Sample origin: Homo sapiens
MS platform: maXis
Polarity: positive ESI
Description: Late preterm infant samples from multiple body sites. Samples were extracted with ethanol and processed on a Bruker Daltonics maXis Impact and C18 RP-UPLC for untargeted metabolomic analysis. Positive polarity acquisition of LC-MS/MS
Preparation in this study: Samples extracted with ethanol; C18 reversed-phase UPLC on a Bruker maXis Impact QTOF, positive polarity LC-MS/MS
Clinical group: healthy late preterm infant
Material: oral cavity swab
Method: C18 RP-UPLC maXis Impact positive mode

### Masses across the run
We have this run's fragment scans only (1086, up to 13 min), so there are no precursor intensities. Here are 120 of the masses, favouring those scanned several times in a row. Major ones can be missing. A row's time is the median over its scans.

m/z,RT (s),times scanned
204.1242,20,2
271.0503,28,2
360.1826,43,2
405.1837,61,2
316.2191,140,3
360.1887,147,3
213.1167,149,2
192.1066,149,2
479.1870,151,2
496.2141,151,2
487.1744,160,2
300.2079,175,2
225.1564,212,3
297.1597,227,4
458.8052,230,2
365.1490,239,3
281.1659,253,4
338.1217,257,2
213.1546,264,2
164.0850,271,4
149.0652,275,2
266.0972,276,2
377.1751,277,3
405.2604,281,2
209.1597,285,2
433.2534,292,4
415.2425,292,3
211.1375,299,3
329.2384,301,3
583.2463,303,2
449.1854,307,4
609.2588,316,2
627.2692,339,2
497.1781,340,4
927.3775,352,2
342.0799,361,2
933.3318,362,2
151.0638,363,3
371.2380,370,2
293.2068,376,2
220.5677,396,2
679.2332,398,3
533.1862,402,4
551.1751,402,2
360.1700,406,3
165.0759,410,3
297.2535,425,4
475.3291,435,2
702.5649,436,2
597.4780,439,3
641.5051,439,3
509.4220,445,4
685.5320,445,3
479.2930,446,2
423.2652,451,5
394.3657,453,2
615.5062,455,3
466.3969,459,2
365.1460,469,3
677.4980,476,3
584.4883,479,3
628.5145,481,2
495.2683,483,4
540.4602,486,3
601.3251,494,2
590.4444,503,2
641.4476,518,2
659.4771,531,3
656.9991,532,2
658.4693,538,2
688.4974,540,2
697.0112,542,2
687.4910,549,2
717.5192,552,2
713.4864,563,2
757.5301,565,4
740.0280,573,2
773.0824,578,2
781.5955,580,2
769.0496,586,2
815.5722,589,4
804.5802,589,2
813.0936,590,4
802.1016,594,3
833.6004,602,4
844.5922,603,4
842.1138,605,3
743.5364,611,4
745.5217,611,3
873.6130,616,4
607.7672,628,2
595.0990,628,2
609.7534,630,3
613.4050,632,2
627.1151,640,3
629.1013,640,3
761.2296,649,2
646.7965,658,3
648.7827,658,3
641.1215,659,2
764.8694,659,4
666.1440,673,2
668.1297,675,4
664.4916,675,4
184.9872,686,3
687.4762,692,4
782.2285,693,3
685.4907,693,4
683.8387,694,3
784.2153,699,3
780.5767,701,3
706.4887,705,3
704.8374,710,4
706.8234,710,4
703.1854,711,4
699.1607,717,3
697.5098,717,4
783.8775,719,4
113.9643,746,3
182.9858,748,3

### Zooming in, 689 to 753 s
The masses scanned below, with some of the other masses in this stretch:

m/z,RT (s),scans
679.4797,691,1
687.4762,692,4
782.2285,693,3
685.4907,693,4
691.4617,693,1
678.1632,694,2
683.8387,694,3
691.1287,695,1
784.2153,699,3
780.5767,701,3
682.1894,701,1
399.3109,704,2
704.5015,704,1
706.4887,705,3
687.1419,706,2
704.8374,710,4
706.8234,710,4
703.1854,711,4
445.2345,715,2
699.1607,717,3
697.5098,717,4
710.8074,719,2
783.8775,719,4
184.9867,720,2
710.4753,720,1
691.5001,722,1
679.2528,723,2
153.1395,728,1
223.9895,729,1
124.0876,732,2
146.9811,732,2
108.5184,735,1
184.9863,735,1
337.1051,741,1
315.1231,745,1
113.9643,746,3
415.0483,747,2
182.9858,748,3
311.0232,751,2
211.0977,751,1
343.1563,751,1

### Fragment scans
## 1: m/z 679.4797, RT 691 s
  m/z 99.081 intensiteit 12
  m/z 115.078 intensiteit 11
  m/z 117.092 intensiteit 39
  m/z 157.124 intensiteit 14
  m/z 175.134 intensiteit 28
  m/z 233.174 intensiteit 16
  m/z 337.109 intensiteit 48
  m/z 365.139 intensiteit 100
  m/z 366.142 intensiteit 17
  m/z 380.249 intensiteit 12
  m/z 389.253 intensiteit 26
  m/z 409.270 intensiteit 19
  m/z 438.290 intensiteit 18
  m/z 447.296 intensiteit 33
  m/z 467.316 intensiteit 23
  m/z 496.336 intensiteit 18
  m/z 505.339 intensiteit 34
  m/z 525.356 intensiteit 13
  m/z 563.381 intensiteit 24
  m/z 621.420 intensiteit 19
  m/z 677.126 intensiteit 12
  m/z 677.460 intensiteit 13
Small ions: 157.124 C9H17O2+.

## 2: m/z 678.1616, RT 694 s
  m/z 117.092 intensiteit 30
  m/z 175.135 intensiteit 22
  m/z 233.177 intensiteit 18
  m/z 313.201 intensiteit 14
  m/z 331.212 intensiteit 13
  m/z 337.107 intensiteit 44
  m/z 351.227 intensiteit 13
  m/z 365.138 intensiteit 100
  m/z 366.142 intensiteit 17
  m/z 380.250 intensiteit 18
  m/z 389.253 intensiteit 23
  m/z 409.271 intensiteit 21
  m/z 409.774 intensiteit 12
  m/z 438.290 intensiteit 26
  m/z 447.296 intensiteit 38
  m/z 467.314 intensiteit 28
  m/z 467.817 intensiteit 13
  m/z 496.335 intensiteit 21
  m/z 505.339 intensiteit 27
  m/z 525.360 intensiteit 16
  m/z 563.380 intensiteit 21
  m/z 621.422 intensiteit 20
Unknown.

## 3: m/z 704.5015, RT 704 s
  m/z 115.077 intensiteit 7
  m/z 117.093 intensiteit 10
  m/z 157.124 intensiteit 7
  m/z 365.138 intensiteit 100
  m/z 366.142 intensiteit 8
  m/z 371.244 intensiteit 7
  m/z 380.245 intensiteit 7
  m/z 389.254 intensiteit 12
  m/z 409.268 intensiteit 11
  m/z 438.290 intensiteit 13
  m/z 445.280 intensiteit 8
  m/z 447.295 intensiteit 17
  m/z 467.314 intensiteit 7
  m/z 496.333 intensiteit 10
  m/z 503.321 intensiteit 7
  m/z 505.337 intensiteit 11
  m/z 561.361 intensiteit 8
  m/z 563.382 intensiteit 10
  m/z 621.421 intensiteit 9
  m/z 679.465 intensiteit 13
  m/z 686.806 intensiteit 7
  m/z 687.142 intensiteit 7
Small ions: 117.093 C6H13O2+, 115.077 C6H11O2+.

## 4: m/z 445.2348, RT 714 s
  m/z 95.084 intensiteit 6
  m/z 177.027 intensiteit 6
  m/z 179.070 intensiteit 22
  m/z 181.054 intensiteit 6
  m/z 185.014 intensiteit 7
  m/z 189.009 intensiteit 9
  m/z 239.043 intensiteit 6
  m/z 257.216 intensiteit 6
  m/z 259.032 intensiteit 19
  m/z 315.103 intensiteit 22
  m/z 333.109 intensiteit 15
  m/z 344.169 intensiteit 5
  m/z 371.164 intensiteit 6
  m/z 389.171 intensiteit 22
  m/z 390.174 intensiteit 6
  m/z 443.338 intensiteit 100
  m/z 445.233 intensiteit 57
Tentative composition C20H39NaO7P+.

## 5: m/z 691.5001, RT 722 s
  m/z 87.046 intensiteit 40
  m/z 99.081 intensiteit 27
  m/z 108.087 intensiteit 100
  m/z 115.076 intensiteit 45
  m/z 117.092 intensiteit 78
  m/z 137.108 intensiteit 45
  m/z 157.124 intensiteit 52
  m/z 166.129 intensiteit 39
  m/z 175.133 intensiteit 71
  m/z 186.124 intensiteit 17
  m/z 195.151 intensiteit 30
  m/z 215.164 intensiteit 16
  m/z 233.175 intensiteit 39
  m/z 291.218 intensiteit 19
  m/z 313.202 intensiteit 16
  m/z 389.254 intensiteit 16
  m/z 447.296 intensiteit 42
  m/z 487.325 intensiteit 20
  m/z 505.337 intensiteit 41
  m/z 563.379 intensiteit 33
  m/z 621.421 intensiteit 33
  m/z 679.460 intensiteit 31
Small ions: 137.108 C8H13N2+, 87.046 C4H7O2+.

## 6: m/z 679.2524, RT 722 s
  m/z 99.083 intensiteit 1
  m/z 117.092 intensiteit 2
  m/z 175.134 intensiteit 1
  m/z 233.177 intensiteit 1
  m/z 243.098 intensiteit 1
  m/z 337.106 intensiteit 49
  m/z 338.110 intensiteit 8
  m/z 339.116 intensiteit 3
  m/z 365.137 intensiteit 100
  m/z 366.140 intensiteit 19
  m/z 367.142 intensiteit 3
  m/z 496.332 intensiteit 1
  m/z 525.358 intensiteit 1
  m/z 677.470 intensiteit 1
Candidate ion formulas, none certain: C40H39O10+ 0.36; C38H40NaO10+ 0.14.

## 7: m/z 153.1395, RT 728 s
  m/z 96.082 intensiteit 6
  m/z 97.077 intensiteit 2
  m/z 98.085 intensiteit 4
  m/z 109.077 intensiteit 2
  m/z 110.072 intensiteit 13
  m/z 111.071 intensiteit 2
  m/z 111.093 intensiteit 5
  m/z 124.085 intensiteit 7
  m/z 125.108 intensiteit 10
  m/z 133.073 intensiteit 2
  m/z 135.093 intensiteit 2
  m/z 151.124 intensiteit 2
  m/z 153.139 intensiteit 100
Ion formula C9H17N2+; adduct and structure open. Confidence 0.98. Likely class: Azepanes.
Peak formulas, by exact mass: 96.082 C6H10N+ | 97.077 C5H9N2+ | 109.077 C6H9N2+ | 111.093 C6H11N2+ | 125.108 C7H13N2+ | 153.139 precursor

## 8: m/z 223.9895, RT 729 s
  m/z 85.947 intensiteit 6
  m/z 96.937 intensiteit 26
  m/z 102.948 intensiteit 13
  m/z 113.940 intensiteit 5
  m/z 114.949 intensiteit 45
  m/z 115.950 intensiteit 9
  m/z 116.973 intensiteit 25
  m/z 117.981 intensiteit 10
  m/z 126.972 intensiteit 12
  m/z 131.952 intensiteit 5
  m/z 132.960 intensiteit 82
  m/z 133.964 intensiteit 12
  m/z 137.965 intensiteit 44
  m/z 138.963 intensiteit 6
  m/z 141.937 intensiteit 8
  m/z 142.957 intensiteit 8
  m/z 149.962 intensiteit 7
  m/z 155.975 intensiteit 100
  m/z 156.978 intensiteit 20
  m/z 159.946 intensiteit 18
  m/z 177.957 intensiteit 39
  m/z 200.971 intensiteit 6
Likely inorganic or metal-containing ion. Confidence 0.80.

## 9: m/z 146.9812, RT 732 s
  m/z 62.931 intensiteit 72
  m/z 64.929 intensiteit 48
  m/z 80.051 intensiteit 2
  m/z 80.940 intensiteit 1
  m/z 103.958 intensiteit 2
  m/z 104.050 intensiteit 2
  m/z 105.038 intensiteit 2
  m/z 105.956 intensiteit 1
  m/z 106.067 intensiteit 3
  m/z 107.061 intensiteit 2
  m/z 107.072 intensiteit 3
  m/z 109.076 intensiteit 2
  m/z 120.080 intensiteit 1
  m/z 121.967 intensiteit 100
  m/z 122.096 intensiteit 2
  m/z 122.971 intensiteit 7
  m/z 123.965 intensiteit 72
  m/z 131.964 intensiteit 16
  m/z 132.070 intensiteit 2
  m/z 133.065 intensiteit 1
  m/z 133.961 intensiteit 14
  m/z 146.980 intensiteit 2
Likely inorganic or metal-containing ion. Confidence 0.80.

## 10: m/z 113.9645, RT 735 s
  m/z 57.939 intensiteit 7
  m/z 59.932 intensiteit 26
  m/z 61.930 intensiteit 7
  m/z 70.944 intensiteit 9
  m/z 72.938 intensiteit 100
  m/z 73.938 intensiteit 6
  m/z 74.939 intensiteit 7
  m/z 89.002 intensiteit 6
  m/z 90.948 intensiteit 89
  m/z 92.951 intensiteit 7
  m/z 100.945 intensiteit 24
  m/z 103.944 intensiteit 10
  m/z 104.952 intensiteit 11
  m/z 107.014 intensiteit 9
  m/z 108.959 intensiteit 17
Likely inorganic or metal-containing ion. Confidence 0.80.

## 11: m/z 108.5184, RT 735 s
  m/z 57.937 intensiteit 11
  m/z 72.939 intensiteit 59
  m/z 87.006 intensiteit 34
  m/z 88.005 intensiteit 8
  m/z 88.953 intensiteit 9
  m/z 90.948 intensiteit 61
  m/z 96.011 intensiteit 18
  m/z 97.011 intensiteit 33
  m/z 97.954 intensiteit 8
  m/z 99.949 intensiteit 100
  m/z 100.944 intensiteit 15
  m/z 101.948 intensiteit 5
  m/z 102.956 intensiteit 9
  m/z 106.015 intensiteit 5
Likely inorganic or metal-containing ion. Confidence 0.80.

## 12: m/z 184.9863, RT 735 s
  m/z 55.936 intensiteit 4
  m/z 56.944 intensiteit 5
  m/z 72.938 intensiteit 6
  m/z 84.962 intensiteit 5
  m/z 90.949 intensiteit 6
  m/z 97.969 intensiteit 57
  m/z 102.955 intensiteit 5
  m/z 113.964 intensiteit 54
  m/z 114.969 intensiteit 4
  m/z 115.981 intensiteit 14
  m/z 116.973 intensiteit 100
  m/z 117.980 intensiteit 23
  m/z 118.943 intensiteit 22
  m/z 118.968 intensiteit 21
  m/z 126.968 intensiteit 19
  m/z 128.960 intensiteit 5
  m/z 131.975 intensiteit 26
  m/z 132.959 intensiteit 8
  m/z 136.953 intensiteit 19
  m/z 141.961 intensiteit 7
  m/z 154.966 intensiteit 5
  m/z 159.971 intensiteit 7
Likely inorganic or metal-containing ion. Confidence 0.80.

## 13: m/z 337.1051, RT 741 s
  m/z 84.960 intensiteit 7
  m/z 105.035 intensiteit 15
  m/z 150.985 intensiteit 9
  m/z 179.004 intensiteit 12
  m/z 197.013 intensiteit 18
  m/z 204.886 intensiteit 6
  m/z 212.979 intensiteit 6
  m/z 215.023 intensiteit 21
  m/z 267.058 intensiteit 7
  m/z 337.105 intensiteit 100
Tentative composition C18H18NaO5+. This scan alone may not settle the call.

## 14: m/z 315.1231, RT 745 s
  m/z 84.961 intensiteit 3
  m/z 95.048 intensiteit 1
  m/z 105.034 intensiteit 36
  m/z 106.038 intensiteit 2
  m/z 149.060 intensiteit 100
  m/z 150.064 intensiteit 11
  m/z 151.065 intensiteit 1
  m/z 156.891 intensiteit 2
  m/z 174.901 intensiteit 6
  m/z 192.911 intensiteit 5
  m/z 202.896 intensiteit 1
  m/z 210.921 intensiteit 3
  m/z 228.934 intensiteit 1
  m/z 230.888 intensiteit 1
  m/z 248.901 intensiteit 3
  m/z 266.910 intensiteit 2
[M+H]+ of C18H18O5, probably Diethylene glycol dibenzoate, O=C(OCCOCCOC(=O)c1ccccc1)c1ccccc1. This scan alone may not settle the call. Confidence 0.87.
Peak formulas, by exact mass: 105.034 C7H5O+ benzoyl | 149.060 C9H9O2+
Chance of each structure for C18H18O5 [M+H]+: 0.87 Diethylene glycol dibenzoate, O=C(OCCOCCOC(=O)c1ccccc1)c1ccccc1 | 0.13 something else

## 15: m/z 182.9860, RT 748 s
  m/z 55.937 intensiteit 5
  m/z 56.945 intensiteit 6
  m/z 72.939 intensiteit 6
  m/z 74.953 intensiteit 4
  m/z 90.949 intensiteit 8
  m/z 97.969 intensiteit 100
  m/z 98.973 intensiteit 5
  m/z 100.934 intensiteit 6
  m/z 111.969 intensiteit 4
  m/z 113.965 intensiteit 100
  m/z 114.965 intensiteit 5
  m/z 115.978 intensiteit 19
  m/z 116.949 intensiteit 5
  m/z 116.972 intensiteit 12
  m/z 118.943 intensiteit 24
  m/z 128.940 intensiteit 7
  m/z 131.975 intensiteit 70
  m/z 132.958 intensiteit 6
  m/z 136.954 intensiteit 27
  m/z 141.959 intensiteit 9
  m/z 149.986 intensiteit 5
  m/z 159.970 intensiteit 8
Likely inorganic or metal-containing ion. Confidence 0.80.

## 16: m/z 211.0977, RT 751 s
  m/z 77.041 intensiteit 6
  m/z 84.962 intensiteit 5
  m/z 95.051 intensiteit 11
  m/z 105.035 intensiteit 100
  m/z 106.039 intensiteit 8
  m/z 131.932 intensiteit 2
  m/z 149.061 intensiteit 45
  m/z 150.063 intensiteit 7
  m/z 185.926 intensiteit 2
[M+H]+ of C11H14O4, probably 2-(2-Hydroxyethoxy)ethyl benzoate, O=C(OCCOCCO)c1ccccc1. Confidence 0.75. Likely class: Benzene and substituted derivatives.
Peak formulas, by exact mass: 95.051 C6H7O+ | 105.035 C7H5O+ benzoyl | 149.061 C9H9O2+
Chance of each structure for C11H14O4 [M+H]+: 0.75 2-(2-Hydroxyethoxy)ethyl benzoate, O=C(OCCOCCO)c1ccccc1 | 0.25 something else

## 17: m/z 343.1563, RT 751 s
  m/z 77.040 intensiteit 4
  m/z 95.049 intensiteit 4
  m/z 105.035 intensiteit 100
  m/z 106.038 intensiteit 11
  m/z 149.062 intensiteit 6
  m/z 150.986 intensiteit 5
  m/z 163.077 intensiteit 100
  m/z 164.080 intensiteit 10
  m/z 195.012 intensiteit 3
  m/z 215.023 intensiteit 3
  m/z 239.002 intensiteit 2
Tentatively Di(propylene glycol) dibenzoate, CC(COCC(C)OC(=O)c1ccccc1)OC(=O)c1ccccc1 (C20H22O5, [M+H]+). Confidence 0.60.
Peak formulas, by exact mass: 105.035 C7H5O+ | 163.077 C10H11O2+
Chance of each structure for C20H22O5 [M+H]+: 0.60 Di(propylene glycol) dibenzoate, CC(COCC(C)OC(=O)c1ccccc1)OC(=O)c1ccccc1 | 0.11 2-(2-benzoyloxypropoxy)propyl benzoate, CC(COC(=O)c1ccccc1)OCC(C)OC(=O)c1ccccc1 | 0.10 3-(3-benzoyloxypropoxy)propyl benzoate, O=C(OCCCOCCCOC(=O)c1ccccc1)c1ccccc1 | 0.09 2-(1-benzoyloxypropan-2-yloxy)propyl benzoate, CC(COC(=O)c1ccccc1)OC(C)COC(=O)c1ccccc1 | 0.10 something else

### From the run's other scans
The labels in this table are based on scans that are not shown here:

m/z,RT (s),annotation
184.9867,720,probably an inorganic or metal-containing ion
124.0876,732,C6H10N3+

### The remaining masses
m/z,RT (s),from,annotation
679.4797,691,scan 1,unknown
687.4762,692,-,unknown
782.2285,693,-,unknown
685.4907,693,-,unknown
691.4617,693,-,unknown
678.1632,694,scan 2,unknown
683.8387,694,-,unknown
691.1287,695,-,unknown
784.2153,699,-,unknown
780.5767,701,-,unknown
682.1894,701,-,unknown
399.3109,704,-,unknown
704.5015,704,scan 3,unknown
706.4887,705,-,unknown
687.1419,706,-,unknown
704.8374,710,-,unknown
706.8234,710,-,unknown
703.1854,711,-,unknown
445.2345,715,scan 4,tentatively C20H39NaO7P+
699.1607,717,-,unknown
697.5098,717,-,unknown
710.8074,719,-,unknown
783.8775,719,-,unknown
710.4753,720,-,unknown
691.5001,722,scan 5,unknown
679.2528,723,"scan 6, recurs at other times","unknown (perhaps background, or a peak's tail)"
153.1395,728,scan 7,C9H17N2+
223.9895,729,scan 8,probably an inorganic or metal-containing ion
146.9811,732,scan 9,probably an inorganic or metal-containing ion
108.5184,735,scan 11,probably an inorganic or metal-containing ion
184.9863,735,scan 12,probably an inorganic or metal-containing ion
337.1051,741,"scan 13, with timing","probably [M+Na]+ of the molecule that gives 315.1231 (likely Diethylene glycol dibenzoate), usually a lab contaminant"
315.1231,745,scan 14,"likely Diethylene glycol dibenzoate, C18H18O5 [M+H]+, usually a lab contaminant"
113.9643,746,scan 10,probably an inorganic or metal-containing ion
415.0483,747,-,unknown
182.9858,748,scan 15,probably an inorganic or metal-containing ion
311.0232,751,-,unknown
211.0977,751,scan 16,"likely 2-(2-Hydroxyethoxy)ethyl benzoate, C11H14O4 [M+H]+, usually a lab contaminant"
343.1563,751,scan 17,"tentatively Di(propylene glycol) dibenzoate, C20H22O5 [M+H]+, usually a lab contaminant"

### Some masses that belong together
- At 745 s, 2 masses probably come from one molecule, likely Diethylene glycol dibenzoate (C18H18O5), usually a lab contaminant: 315.1231 [M+H]+ and 337.1051 [M+Na]+.